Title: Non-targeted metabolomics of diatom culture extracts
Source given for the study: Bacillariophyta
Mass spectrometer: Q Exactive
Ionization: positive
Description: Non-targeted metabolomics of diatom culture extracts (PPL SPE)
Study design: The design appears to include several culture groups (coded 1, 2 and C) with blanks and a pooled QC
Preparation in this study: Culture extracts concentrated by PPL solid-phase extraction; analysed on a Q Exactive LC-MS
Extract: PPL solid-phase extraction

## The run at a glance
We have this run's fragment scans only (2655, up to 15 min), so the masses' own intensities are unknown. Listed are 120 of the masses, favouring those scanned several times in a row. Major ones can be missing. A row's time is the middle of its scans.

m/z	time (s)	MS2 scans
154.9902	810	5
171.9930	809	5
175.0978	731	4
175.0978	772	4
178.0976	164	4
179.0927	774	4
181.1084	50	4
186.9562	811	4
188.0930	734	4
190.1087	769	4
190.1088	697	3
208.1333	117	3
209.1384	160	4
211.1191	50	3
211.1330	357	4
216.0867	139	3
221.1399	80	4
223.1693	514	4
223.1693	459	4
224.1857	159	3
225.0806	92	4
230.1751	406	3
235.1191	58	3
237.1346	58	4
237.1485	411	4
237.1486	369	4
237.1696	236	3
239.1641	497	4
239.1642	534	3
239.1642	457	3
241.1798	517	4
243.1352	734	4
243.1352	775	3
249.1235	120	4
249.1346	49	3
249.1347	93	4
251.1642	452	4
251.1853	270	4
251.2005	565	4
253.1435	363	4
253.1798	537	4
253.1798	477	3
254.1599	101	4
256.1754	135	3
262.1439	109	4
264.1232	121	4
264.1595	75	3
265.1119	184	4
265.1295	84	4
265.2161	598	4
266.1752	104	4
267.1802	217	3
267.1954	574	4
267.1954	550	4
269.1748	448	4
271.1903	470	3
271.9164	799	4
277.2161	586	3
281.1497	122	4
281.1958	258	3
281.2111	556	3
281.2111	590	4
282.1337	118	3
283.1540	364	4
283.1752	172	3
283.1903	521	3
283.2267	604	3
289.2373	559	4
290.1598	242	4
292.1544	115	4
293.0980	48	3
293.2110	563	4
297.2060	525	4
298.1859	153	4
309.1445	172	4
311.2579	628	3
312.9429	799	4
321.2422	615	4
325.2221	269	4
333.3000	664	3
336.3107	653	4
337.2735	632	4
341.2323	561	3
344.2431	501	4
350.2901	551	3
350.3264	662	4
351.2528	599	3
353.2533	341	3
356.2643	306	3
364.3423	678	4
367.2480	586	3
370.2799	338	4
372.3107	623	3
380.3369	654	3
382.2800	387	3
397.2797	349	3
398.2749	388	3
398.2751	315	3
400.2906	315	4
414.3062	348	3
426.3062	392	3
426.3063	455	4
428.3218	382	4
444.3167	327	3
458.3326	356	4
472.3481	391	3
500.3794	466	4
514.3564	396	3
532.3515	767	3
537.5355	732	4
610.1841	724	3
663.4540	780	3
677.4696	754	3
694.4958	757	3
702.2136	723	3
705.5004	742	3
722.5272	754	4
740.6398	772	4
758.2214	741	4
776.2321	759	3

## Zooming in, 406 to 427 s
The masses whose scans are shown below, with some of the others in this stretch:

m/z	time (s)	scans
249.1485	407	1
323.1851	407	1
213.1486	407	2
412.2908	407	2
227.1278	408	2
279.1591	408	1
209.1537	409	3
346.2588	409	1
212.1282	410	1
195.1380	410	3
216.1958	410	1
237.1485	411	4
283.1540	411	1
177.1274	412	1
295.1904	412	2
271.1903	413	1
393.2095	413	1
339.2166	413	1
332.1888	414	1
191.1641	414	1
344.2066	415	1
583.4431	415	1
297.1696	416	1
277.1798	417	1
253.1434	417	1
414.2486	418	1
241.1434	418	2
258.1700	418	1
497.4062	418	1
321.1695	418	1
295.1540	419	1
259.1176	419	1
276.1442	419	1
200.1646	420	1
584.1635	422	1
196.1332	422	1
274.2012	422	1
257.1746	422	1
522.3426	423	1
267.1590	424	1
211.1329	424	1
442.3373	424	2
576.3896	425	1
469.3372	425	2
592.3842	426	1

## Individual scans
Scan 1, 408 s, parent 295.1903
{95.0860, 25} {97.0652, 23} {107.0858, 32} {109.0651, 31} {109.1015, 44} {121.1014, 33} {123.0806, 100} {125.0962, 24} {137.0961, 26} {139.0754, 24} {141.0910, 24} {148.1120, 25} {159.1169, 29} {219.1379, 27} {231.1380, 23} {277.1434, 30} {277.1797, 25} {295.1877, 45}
Ion formula C17H27O4+; adduct and structure open.
Peak assignments: 95.0860: C7H11+ | 97.0652: C6H9O+ (loss of C11H18O3) | 107.0858: C8H11+ (loss of C9H16O4) | 109.0651: C7H9O+ (loss of C10H18O3) | 109.1015: C8H13+ (loss of C9H14O4) | 125.0962: C8H13O+ (loss of C9H14O3) | 137.0961: C9H13O+ (loss of C8H14O3) | 139.0754: C8H11O2+ (loss of C9H16O2) | 141.0910: C8H13O2+ (loss of C9H14O2) | 159.1169: C12H15+ (loss of C5H12O4) | 219.1379: C14H19O2+ (loss of C3H8O2) | 231.1380: C15H19O2+ | 277.1797: C17H25O3+ (loss of H2O) | 295.1877: precursor

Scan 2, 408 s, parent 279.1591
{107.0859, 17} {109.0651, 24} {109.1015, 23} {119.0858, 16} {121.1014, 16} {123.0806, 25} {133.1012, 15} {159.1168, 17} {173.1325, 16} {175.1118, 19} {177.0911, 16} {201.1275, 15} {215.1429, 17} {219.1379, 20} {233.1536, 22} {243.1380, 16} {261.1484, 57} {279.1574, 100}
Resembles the [M+H-H2O]+ spectrum of artemisinin (CC1CCC2C(C)C(=O)OC3OC4(C)CCC1C32OO4, m/z 265.1434); the precursor differs by +CH2. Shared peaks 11, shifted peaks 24. Ion formula C16H23O4+. Likely change: one more CH2 (methylated form or homolog). The scaffold is a hypothesis.
Peak assignments: 107.0859: C8H11+ (loss of C8H12O4) | 109.0651: C7H9O+ (loss of C9H14O3) | 109.1015: C8H13+ (loss of C8H10O4) | 119.0858: C9H11+ (loss of C7H12O4) | 133.1012: C10H13+ (loss of C6H10O4) | 159.1168: C12H15+ (loss of C4H8O4) | 173.1325: C13H17+ (loss of C3H6O4) | 175.1118: C12H15O+ (loss of C4H8O3) | 177.0911: C11H13O2+ (loss of C5H10O2) | 201.1275: C14H17O+ (loss of C2H6O3) | 215.1429: C15H19O+ (loss of CH2O2 + H2O) | 219.1379: C14H19O2+ (loss of C2H4O2) | 233.1536: C15H21O2+ (loss of CH2O2) | 243.1380: C16H19O2+ (loss of 2 H2O) | 261.1484: C16H21O3+ (loss of H2O) | 279.1574: precursor

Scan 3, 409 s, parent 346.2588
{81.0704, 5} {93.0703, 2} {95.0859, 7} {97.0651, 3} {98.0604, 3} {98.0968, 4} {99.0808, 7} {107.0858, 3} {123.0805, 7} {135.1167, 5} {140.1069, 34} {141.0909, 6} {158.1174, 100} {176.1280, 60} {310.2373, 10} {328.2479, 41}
C18H36NO5+; most likely C18H35NO5 as [M+H]+. No structure assigned.
Peak assignments: 81.0704: C6H9+ | 95.0859: C7H11+ | 99.0808: C6H11O+ | 135.1167: C10H15+ | 140.1069: C8H14NO+ | 141.0909: C8H13O2+ | 158.1174: C8H16NO2+ (loss of C10H20O3) | 176.1280: C8H18NO3+ (loss of C10H18O2) | 328.2479: C18H34NO4+ (loss of H2O)

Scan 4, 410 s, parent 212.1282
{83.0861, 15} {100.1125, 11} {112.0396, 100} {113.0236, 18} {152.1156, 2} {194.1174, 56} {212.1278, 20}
Ion formula C11H18NO3+; adduct and structure open.
Peak assignments: 83.0861: C6H11+ (loss of C5H7NO3) | 100.1125: C6H14N+ (loss of C5H4O3) | 112.0396: C5H6NO2+ (loss of C6H12O) | 113.0236: C5H5O3+ (loss of C6H13N) | 194.1174: C11H16NO2+ (loss of H2O) | 212.1278: precursor

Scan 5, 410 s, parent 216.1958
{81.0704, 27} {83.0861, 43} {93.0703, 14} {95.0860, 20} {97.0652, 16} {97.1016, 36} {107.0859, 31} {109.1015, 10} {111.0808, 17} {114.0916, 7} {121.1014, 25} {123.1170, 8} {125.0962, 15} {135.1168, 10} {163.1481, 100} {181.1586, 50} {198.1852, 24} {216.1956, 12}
Ion formula C12H26NO2+; adduct and structure open.
Peak assignments: 81.0704: C6H9+ | 83.0861: C6H11+ (loss of C6H15NO2) | 93.0703: C7H9+ | 95.0860: C7H11+ | 97.0652: C6H9O+ | 97.1016: C7H13+ (loss of C5H13NO2) | 107.0859: C8H11+ | 109.1015: C8H13+ | 111.0808: C7H11O+ | 114.0916: C6H12NO+ (loss of C6H14O) | 123.1170: C9H15+ | 135.1168: C10H15+ | 163.1481: C12H19+ (loss of 2 H2O + NH3) | 181.1586: C12H21O+ (loss of H2O + NH3) | 198.1852: C12H24NO+ (loss of H2O) | 216.1956: precursor

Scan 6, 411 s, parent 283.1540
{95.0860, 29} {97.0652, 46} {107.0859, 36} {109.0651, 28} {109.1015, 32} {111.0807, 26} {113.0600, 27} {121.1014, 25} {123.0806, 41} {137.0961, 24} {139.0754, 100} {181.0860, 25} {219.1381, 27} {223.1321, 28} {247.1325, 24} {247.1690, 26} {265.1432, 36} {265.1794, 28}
Ion formula C15H23O5+; adduct and structure open.
Peak assignments: 95.0860: C7H11+ (loss of C8H12O5) | 97.0652: C6H9O+ (loss of C9H14O4) | 107.0859: C8H11+ (loss of C7H12O5) | 109.0651: C7H9O+ (loss of C8H14O4) | 109.1015: C8H13+ (loss of C7H10O5) | 111.0807: C7H11O+ (loss of C8H12O4) | 113.0600: C6H9O2+ (loss of C9H14O3) | 137.0961: C9H13O+ (loss of C6H10O4) | 139.0754: C8H11O2+ (loss of C7H12O3) | 181.0860: C10H13O3+ (loss of C5H10O2) | 219.1381: C14H19O2+ (loss of CH2O2 + H2O) | 247.1325: C15H19O3+ (loss of 2 H2O) | 265.1432: C15H21O4+ (loss of H2O)

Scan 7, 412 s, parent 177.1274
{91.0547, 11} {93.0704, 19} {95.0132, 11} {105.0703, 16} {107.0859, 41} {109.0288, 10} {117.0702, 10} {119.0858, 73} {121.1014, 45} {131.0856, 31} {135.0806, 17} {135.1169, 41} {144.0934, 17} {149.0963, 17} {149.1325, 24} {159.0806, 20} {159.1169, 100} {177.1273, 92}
Ion formula C12H17O+; adduct and structure open.
Peak assignments: 91.0547: C7H7+ (loss of C5H10O) | 93.0704: C7H9+ (loss of C5H8O) | 105.0703: C8H9+ (loss of C4H8O) | 107.0859: C8H11+ (loss of C4H6O) | 117.0702: C9H9+ (loss of C3H8O) | 119.0858: C9H11+ (loss of C3H6O) | 131.0856: C10H11+ (loss of C2H6O) | 135.0806: C9H11O+ (loss of C3H6) | 135.1169: C10H15+ (loss of C2H2O) | 144.0934: C11H12+• | 149.0963: C10H13O+ (loss of C2H4) | 149.1325: C11H17+ (loss of CO) | 159.1169: C12H15+ (loss of H2O) | 177.1273: precursor

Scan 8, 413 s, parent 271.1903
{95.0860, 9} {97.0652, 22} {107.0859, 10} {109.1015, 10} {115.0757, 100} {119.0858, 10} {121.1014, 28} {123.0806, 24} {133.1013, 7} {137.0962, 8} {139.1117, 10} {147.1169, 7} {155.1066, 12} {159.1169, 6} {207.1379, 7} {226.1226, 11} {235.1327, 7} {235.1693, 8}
C15H27O4+; most likely C15H26O4 as [M+H]+. No structure assigned.
Peak assignments: 95.0860: C7H11+ (loss of C8H16O4) | 97.0652: C6H9O+ (loss of C9H18O3) | 107.0859: C8H11+ (loss of C7H16O4) | 109.1015: C8H13+ (loss of C7H14O4) | 115.0757: C6H11O2+ (loss of C9H16O2) | 119.0858: C9H11+ | 133.1013: C10H13+ | 137.0962: C9H13O+ (loss of C6H14O3) | 139.1117: C9H15O+ (loss of C6H12O3) | 147.1169: C11H15+ | 155.1066: C9H15O2+ (loss of C6H12O2) | 159.1169: C12H15+ | 207.1379: C13H19O2+ | 235.1693: C15H23O2+ (loss of 2 H2O)

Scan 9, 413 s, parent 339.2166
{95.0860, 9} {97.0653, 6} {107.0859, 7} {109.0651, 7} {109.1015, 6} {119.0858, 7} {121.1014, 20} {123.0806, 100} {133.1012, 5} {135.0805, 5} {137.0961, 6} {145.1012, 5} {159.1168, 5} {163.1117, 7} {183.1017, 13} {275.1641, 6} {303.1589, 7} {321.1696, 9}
Ion formula C19H31O5+; adduct and structure open.
Peak assignments: 95.0860: C7H11+ | 97.0653: C6H9O+ | 107.0859: C8H11+ | 109.0651: C7H9O+ | 109.1015: C8H13+ | 119.0858: C9H11+ | 133.1012: C10H13+ | 135.0805: C9H11O+ | 137.0961: C9H13O+ | 145.1012: C11H13+ (loss of C8H18O5) | 159.1168: C12H15+ (loss of C7H16O5) | 163.1117: C11H15O+ (loss of C8H16O4) | 183.1017: C10H15O3+ (loss of C9H16O2) | 275.1641: C17H23O3+

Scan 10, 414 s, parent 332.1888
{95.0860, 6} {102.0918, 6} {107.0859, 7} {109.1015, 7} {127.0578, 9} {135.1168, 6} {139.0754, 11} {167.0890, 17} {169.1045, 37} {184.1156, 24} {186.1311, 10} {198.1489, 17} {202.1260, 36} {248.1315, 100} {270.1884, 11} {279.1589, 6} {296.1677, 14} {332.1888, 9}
C16H30NO4S+; most likely C16H29NO4S as [M+H]+. No structure assigned.
Peak assignments: 95.0860: C7H11+ | 102.0918: C5H12NO+ | 107.0859: C8H11+ | 109.1015: C8H13+ | 127.0578: C7H11S+ | 135.1168: C10H15+ (loss of C6H15NO4S) | 139.0754: C8H11O2+ (loss of C8H19NO2S) | 167.0890: C10H15S+ (loss of C6H15NO4) | 169.1045: C10H17S+ (loss of C6H13NO4) | 184.1156: C10H18NS+ (loss of C6H12O4) | 186.1311: C10H20NS+ (loss of C6H10O4) | 198.1489: C11H20NO2+ (loss of C5H10O2S) | 202.1260: C10H20NOS+ (loss of C6H10O3) | 248.1315: C11H22NO3S+ (loss of C5H8O) | 270.1884: C15H28NOS+ (loss of CH2O3) | 296.1677: C16H26NO2S+ (loss of 2 H2O) | 332.1888: precursor

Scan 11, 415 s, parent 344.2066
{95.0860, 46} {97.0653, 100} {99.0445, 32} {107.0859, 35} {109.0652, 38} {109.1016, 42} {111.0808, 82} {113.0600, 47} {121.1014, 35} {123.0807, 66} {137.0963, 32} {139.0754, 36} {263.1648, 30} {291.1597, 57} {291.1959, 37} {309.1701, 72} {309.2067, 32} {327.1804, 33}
Ion formula C17H30NO6+; adduct and structure open.
Peak assignments: 95.0860: C7H11+ | 97.0653: C6H9O+ | 99.0445: C5H7O2+ | 107.0859: C8H11+ | 109.0652: C7H9O+ | 109.1016: C8H13+ | 111.0808: C7H11O+ | 113.0600: C6H9O2+ | 137.0963: C9H13O+ | 139.0754: C8H11O2+ | 263.1648: C16H23O3+ | 291.1597: C17H23O4+ (loss of 2 H2O + NH3) | 309.1701: C17H25O5+ (loss of H2O + NH3) | 327.1804: C17H27O6+ (loss of NH3)

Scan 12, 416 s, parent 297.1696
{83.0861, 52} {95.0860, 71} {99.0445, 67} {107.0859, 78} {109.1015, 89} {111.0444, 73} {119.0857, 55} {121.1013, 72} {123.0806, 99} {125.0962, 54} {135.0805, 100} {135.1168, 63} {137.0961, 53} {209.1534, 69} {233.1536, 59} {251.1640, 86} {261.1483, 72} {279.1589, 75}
Ion formula C16H25O5+; adduct and structure open.
Peak assignments: 83.0861: C6H11+ | 95.0860: C7H11+ | 99.0445: C5H7O2+ (loss of C11H18O3) | 107.0859: C8H11+ (loss of C8H14O5) | 109.1015: C8H13+ (loss of C8H12O5) | 111.0444: C6H7O2+ (loss of C10H18O3) | 119.0857: C9H11+ (loss of C7H14O5) | 125.0962: C8H13O+ (loss of C8H12O4) | 135.0805: C9H11O+ (loss of C7H14O4) | 135.1168: C10H15+ (loss of C6H10O5) | 137.0961: C9H13O+ (loss of C7H12O4) | 209.1534: C13H21O2+ (loss of C3H4O3) | 233.1536: C15H21O2+ (loss of CH2O2 + H2O) | 251.1640: C15H23O3+ (loss of CH2O2) | 261.1483: C16H21O3+ (loss of 2 H2O) | 279.1589: C16H23O4+ (loss of H2O)

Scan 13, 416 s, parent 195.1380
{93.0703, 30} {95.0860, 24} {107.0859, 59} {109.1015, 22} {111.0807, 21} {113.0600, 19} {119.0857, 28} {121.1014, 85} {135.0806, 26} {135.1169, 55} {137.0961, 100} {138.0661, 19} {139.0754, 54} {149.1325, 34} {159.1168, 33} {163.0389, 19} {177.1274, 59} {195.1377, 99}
Ion formula C12H19O2+; adduct and structure open.
Peak assignments: 93.0703: C7H9+ (loss of C5H10O2) | 95.0860: C7H11+ (loss of C5H8O2) | 107.0859: C8H11+ (loss of C4H8O2) | 109.1015: C8H13+ (loss of C4H6O2) | 111.0807: C7H11O+ (loss of C5H8O) | 113.0600: C6H9O2+ (loss of C6H10) | 119.0857: C9H11+ (loss of C3H8O2) | 135.0806: C9H11O+ (loss of C3H8O) | 135.1169: C10H15+ (loss of C2H4O2) | 137.0961: C9H13O+ (loss of C3H6O) | 139.0754: C8H11O2+ (loss of C4H8) | 149.1325: C11H17+ (loss of CH2O2) | 159.1168: C12H15+ (loss of 2 H2O) | 177.1274: C12H17O+ (loss of H2O) | 195.1377: precursor

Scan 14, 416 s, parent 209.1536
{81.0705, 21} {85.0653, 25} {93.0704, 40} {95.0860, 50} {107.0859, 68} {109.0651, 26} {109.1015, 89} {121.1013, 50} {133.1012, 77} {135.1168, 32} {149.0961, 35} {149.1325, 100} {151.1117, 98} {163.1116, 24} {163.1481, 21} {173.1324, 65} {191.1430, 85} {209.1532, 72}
Ion formula C13H21O2+; adduct and structure open.
Peak assignments: 81.0705: C6H9+ (loss of C7H12O2) | 85.0653: C5H9O+ (loss of C8H12O) | 93.0704: C7H9+ (loss of C6H12O2) | 95.0860: C7H11+ (loss of C6H10O2) | 107.0859: C8H11+ (loss of C5H10O2) | 109.0651: C7H9O+ (loss of C6H12O) | 109.1015: C8H13+ (loss of C5H8O2) | 133.1012: C10H13+ (loss of C3H8O2) | 135.1168: C10H15+ (loss of C3H6O2) | 149.0961: C10H13O+ (loss of C3H8O) | 149.1325: C11H17+ (loss of C2H4O2) | 151.1117: C10H15O+ (loss of C3H6O) | 163.1116: C11H15O+ (loss of C2H6O) | 163.1481: C12H19+ (loss of CH2O2) | 173.1324: C13H17+ (loss of 2 H2O) | 191.1430: C13H19O+ (loss of H2O) | 209.1532: precursor

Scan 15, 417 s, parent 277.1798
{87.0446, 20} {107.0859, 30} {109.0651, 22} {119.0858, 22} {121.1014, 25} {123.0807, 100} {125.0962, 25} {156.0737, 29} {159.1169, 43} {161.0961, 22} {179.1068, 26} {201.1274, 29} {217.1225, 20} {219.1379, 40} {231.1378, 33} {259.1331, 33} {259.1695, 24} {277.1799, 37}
Ion formula C17H25O3+; adduct and structure open.
Peak assignments: 87.0446: C4H7O2+ (loss of C13H18O) | 107.0859: C8H11+ (loss of C9H14O3) | 109.0651: C7H9O+ (loss of C10H16O2) | 119.0858: C9H11+ (loss of C8H14O3) | 125.0962: C8H13O+ (loss of C9H12O2) | 159.1169: C12H15+ (loss of C5H10O3) | 161.0961: C11H13O+ (loss of C6H12O2) | 179.1068: C11H15O2+ (loss of C6H10O) | 201.1274: C14H17O+ (loss of C3H8O2) | 217.1225: C14H17O2+ (loss of C3H8O) | 219.1379: C14H19O2+ (loss of C3H6O) | 231.1378: C15H19O2+ (loss of C2H6O) | 259.1695: C17H23O2+ (loss of H2O) | 277.1799: precursor

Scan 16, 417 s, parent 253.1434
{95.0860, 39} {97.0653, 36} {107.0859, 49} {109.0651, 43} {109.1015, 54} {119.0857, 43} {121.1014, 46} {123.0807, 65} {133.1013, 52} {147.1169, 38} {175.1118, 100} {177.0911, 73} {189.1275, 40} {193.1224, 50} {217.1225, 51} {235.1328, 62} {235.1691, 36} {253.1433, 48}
Ion formula C14H21O4+; adduct and structure open.
Peak assignments: 95.0860: C7H11+ (loss of C7H10O4) | 97.0653: C6H9O+ (loss of C8H12O3) | 107.0859: C8H11+ (loss of C6H10O4) | 109.0651: C7H9O+ (loss of C7H12O3) | 109.1015: C8H13+ (loss of C6H8O4) | 119.0857: C9H11+ (loss of C5H10O4) | 133.1013: C10H13+ (loss of C4H8O4) | 147.1169: C11H15+ (loss of C3H6O4) | 175.1118: C12H15O+ (loss of C2H6O3) | 177.0911: C11H13O2+ (loss of C3H8O2) | 189.1275: C13H17O+ (loss of CH2O2 + H2O) | 193.1224: C12H17O2+ (loss of C2H4O2) | 217.1225: C14H17O2+ (loss of 2 H2O) | 235.1328: C14H19O3+ (loss of H2O) | 253.1433: precursor

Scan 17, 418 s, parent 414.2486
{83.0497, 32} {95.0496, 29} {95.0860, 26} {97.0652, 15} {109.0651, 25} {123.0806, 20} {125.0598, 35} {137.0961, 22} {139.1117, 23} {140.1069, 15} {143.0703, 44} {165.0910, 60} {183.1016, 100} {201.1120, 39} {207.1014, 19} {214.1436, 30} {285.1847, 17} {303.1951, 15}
C21H36NO7+; most likely C21H35NO7 as [M+H]+. No structure assigned.
Peak assignments: 83.0497: C5H7O+ | 95.0496: C6H7O+ | 95.0860: C7H11+ | 97.0652: C6H9O+ | 109.0651: C7H9O+ | 125.0598: C7H9O2+ | 137.0961: C9H13O+ | 139.1117: C9H15O+ | 140.1069: C8H14NO+ | 143.0703: C7H11O3+ | 165.0910: C10H13O2+ | 183.1016: C10H15O3+ | 201.1120: C10H17O4+ | 207.1014: C12H15O3+ | 214.1436: C11H20NO3+ | 285.1847: C19H25O2+ | 303.1951: C19H27O3+

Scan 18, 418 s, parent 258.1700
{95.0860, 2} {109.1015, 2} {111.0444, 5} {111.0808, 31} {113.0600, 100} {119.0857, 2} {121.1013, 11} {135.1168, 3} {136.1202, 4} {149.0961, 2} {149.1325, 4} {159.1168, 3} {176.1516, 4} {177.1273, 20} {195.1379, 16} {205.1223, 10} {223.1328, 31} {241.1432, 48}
Ion formula C13H24NO4+; adduct and structure open. Likely class: Lactones.
Peak assignments: 111.0444: C6H7O2+ (loss of C7H17NO2) | 111.0808: C7H11O+ (loss of C6H13NO3) | 113.0600: C6H9O2+ (loss of C7H15NO2) | 177.1273: C12H17O+ | 195.1379: C12H19O2+ (loss of CH5NO2) | 205.1223: C13H17O2+ (loss of 2 H2O + NH3) | 223.1328: C13H19O3+ (loss of H2O + NH3) | 241.1432: C13H21O4+ (loss of NH3)

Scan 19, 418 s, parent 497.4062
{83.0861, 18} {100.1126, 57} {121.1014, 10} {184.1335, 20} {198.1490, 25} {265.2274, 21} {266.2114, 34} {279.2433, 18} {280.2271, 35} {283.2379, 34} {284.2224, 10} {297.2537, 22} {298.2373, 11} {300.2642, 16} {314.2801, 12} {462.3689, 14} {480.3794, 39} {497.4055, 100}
C27H53N4O4+; most likely C27H52N4O4 as [M+H]+. No structure assigned.
Peak assignments: 83.0861: C6H11+ | 100.1126: C6H14N+ | 184.1335: C10H18NO2+ | 198.1490: C11H20NO2+ | 265.2274: C16H29N2O+ | 266.2114: C16H28NO2+ | 279.2433: C17H31N2O+ | 280.2271: C17H30NO2+ | 283.2379: C16H31N2O2+ | 284.2224: C16H30NO3+ | 297.2537: C17H33N2O2+ | 300.2642: C16H34N3O2+ (loss of C11H19NO2) | 314.2801: C17H36N3O2+ (loss of C10H17NO2) | 462.3689: C27H48N3O3+ (loss of H2O + NH3) | 480.3794: C27H50N3O4+ (loss of NH3) | 497.4055: precursor

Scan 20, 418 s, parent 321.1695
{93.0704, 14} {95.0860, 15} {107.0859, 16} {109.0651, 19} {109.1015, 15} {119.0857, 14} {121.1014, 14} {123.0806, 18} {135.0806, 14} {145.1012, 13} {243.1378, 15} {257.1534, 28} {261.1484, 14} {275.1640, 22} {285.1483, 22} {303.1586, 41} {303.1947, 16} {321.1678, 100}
Neutral losses: H2O to 303.1586, 2 H2O to 285.1483, CH2O2 to 275.1640, CH2O2 + H2O to 257.1534. Low-mass fragments fit 145.1012 C11H13+, 135.0806 C9H11O+, 119.0857 C9H11+, 109.1015 C8H13+, 109.0651 C7H9O+, 107.0859 C8H11+, 95.0860 C7H11+, 93.0704 C7H9+. Formula: undetermined. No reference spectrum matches.

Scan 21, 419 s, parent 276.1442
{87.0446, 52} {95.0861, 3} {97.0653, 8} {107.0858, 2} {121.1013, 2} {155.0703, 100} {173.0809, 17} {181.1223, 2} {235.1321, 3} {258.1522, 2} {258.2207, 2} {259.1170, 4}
Ion formula C12H22NO6+; adduct and structure open.
Peak assignments: 87.0446: C4H7O2+ (loss of C8H15NO4) | 97.0653: C6H9O+ (loss of C6H13NO5) | 155.0703: C8H11O3+ (loss of C4H11NO3) | 173.0809: C8H13O4+ (loss of C4H9NO2)

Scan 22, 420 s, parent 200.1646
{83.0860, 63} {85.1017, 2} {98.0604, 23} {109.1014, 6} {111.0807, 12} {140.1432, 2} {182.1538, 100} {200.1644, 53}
Ion formula C11H22NO2+; adduct and structure open.
Peak assignments: 83.0860: C6H11+ (loss of C5H11NO2) | 98.0604: C5H8NO+ (loss of C6H14O) | 109.1014: C8H13+ (loss of C3H9NO2) | 111.0807: C7H11O+ (loss of C4H11NO) | 182.1538: C11H20NO+ (loss of H2O) | 200.1644: precursor

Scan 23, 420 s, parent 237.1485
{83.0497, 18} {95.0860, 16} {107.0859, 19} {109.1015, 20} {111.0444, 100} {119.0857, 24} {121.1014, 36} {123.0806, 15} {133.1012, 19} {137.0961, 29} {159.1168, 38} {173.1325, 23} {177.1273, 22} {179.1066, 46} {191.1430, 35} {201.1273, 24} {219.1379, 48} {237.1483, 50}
Ion formula C14H21O3+; adduct and structure open.
Peak assignments: 83.0497: C5H7O+ (loss of C9H14O2) | 95.0860: C7H11+ (loss of C7H10O3) | 107.0859: C8H11+ (loss of C6H10O3) | 109.1015: C8H13+ (loss of C6H8O3) | 111.0444: C6H7O2+ (loss of C8H14O) | 119.0857: C9H11+ (loss of C5H10O3) | 133.1012: C10H13+ (loss of C4H8O3) | 137.0961: C9H13O+ (loss of C5H8O2) | 159.1168: C12H15+ (loss of C2H6O3) | 173.1325: C13H17+ (loss of CH2O2 + H2O) | 177.1273: C12H17O+ (loss of C2H4O2) | 179.1066: C11H15O2+ (loss of C3H6O) | 191.1430: C13H19O+ (loss of CH2O2) | 201.1273: C14H17O+ (loss of 2 H2O) | 219.1379: C14H19O2+ (loss of H2O) | 237.1483: precursor

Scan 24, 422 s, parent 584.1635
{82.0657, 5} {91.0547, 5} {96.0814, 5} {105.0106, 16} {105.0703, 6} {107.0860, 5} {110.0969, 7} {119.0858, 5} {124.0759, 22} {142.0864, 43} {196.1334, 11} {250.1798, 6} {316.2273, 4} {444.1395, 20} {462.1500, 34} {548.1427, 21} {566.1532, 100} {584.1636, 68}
Neutral losses: H2O to 566.1532, 2 H2O to 548.1427. Low-mass fragments fit 142.0864 C7H12NO2+, 124.0759 C7H10NO+, 110.0969 C7H12N+, 105.0703 C8H9+, 96.0814 C6H10N+, 91.0547 C7H7+, 82.0657 C5H8N+. Formula: undetermined. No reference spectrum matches.

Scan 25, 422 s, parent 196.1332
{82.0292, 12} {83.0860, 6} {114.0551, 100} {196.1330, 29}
Ion formula C11H18NO2+; adduct and structure open.
Peak assignments: 82.0292: C4H4NO+ (loss of C7H14O) | 83.0860: C6H11+ (loss of C5H7NO2) | 114.0551: C5H8NO2+ (loss of C6H10) | 196.1330: precursor

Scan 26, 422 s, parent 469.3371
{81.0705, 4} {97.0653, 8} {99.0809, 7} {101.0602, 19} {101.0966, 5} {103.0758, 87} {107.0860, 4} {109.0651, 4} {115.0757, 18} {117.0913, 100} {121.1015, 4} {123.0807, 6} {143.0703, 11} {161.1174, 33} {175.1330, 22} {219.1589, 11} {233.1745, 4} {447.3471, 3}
C23H49O9+; most likely C23H48O9 as [M+H]+. No structure assigned.
Peak assignments: 97.0653: C6H9O+ | 99.0809: C6H11O+ | 101.0602: C5H9O2+ | 101.0966: C6H13O+ | 103.0758: C5H11O2+ | 115.0757: C6H11O2+ | 117.0913: C6H13O2+ | 143.0703: C7H11O3+ | 161.1174: C8H17O3+ | 175.1330: C9H19O3+ | 219.1589: C11H23O4+ | 233.1745: C12H25O4+
Candidates for C23H48O9 [M+H]+, with the chance of each: CCOCC(O)COC(C)COC(C)COC(C)COC(C)COC(C)COC(C)CO (10%) | CC(O)COC(C)COC(C)COC(C)COC(C)COC(C)COC(C)COCCO (in silico) (9%) | CC(CO)OCC(C)OCC(C)OCC(C)OCC(C)OCC(C)OCC(C)OCCO (in silico) (7%) | not listed (74%)

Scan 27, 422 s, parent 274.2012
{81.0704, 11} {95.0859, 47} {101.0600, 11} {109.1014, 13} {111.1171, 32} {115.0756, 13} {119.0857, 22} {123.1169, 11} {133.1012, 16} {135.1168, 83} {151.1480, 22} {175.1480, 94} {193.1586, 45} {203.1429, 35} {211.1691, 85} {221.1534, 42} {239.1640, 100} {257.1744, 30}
C14H28NO4+; most likely C14H24O4 as [M+NH4]+. No structure assigned.
Peak assignments: 81.0704: C6H9+ (loss of C8H19NO4) | 95.0859: C7H11+ (loss of C7H17NO4) | 101.0600: C5H9O2+ (loss of C9H19NO2) | 109.1014: C8H13+ (loss of C6H15NO4) | 111.1171: C8H15+ (loss of C6H13NO4) | 115.0756: C6H11O2+ (loss of C8H17NO2) | 119.0857: C9H11+ | 123.1169: C9H15+ (loss of C5H13NO4) | 133.1012: C10H13+ | 135.1168: C10H15+ | 151.1480: C11H19+ (loss of C3H9NO4) | 175.1480: C13H19+ | 193.1586: C13H21O+ | 203.1429: C14H19O+ | 211.1691: C13H23O2+ (loss of CH5NO2) | 221.1534: C14H21O2+ (loss of 2 H2O + NH3) | 239.1640: C14H23O3+ (loss of H2O + NH3) | 257.1744: C14H25O4+ (loss of NH3)

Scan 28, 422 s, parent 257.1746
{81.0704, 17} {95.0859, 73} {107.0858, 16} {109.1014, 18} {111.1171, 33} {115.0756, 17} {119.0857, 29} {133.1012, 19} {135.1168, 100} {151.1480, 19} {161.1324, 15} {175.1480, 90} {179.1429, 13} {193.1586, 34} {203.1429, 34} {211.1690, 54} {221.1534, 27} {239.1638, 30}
Appears at about the same time as scan 27, and the two masses fit one molecule, C14H24O4, as [M+NH4]+ there and [M+H]+ here. So this ion is probably C14H25O4+.
Peak assignments: 81.0704: C6H9+ (loss of C8H16O4) | 95.0859: C7H11+ (loss of C7H14O4) | 107.0858: C8H11+ (loss of C6H14O4) | 109.1014: C8H13+ (loss of C6H12O4) | 115.0756: C6H11O2+ (loss of C8H14O2) | 119.0857: C9H11+ | 133.1012: C10H13+ | 135.1168: C10H15+ (loss of C4H10O4) | 151.1480: C11H19+ (loss of C3H6O4) | 161.1324: C12H17+ | 175.1480: C13H19+ | 193.1586: C13H21O+ (loss of CH2O2 + H2O) | 203.1429: C14H19O+ (loss of 3 H2O) | 211.1690: C13H23O2+ (loss of CH2O2) | 221.1534: C14H21O2+ (loss of 2 H2O) | 239.1638: C14H23O3+ (loss of H2O)

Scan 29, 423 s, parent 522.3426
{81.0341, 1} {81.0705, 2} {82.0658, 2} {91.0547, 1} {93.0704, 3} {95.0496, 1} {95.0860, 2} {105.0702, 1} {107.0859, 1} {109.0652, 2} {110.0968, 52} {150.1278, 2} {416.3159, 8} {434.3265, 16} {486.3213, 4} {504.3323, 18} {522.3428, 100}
Ion formula C29H48NO7+; adduct and structure open.
Peak assignments: 93.0704: C7H9+ | 110.0968: C7H12N+ | 416.3159: C26H42NO3+ (loss of C3H6O4) | 434.3265: C26H44NO4+ (loss of C3H4O3) | 486.3213: C29H44NO5+ (loss of 2 H2O) | 504.3323: C29H46NO6+ (loss of H2O) | 522.3428: precursor

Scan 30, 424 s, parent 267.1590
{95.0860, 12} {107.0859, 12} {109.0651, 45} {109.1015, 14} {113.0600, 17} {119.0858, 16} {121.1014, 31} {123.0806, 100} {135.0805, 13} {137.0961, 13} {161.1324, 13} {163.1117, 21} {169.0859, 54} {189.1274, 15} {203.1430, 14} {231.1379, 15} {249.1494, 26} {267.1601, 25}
Ion formula C15H23O4+; adduct and structure open.
Peak assignments: 95.0860: C7H11+ (loss of C8H12O4) | 107.0859: C8H11+ (loss of C7H12O4) | 109.0651: C7H9O+ (loss of C8H14O3) | 109.1015: C8H13+ (loss of C7H10O4) | 113.0600: C6H9O2+ (loss of C9H14O2) | 119.0858: C9H11+ (loss of C6H12O4) | 135.0805: C9H11O+ (loss of C6H12O3) | 137.0961: C9H13O+ (loss of C6H10O3) | 161.1324: C12H17+ (loss of C3H6O4) | 163.1117: C11H15O+ (loss of C4H8O3) | 169.0859: C9H13O3+ (loss of C6H10O) | 189.1274: C13H17O+ (loss of C2H6O3) | 203.1430: C14H19O+ (loss of CH2O2 + H2O) | 231.1379: C15H19O2+ (loss of 2 H2O) | 249.1494: C15H21O3+ (loss of H2O) | 267.1601: precursor

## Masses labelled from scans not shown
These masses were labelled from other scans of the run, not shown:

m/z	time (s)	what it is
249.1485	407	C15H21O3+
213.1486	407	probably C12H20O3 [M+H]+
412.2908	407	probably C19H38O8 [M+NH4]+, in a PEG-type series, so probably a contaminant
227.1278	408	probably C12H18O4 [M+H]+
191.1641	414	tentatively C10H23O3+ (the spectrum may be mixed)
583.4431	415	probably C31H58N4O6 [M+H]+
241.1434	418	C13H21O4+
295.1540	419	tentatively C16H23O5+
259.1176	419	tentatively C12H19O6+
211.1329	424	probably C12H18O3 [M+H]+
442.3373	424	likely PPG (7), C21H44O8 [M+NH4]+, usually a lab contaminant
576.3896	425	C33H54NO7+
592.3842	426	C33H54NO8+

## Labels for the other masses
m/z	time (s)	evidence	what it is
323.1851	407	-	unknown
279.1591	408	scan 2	C16H23O4+
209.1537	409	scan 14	C13H21O2+
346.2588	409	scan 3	probably C18H35NO5 [M+H]+
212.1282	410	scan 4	C11H18NO3+
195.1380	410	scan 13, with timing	probably [M+H-H2O]+ of the molecule that gives 213.1486 (C12H20O3)
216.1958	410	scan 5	C12H26NO2+
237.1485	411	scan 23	C14H21O3+
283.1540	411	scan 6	C15H23O5+
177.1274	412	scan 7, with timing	probably [M+H-2H2O]+ of the molecule that gives 213.1486 (C12H20O3)
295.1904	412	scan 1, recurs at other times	C17H27O4+ (perhaps background, or a peak's tail)
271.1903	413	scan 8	probably C15H26O4 [M+H]+
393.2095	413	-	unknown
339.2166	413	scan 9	C19H31O5+
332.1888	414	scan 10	probably C16H29NO4S [M+H]+
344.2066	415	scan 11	C17H30NO6+
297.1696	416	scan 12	C16H25O5+
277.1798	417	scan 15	C17H25O3+
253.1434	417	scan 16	C14H21O4+
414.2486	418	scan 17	probably C21H35NO7 [M+H]+
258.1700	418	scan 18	C13H24NO4+
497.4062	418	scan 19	probably C27H52N4O4 [M+H]+
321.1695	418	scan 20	unknown
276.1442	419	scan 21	C12H22NO6+
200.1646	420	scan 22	C11H22NO2+
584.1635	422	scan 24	unknown
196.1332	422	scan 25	C11H18NO2+
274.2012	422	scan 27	probably C14H24O4 [M+NH4]+
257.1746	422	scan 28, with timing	probably [M+H]+ of the molecule that gives 274.2012 (C14H24O4)
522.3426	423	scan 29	C29H48NO7+
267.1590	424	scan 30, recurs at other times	C15H23O4+ (perhaps background, or a peak's tail)
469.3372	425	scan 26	probably C23H48O9 [M+H]+

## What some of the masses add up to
- At 407 s, 3 masses probably come from one molecule, C12H20O3: 213.1486 [M+H]+, 195.1380 [M+H-H2O]+ and 177.1274 [M+H-2H2O]+.
- At 422 s, 2 masses probably come from one molecule, C14H24O4: 274.2012 [M+NH4]+ and 257.1746 [M+H]+.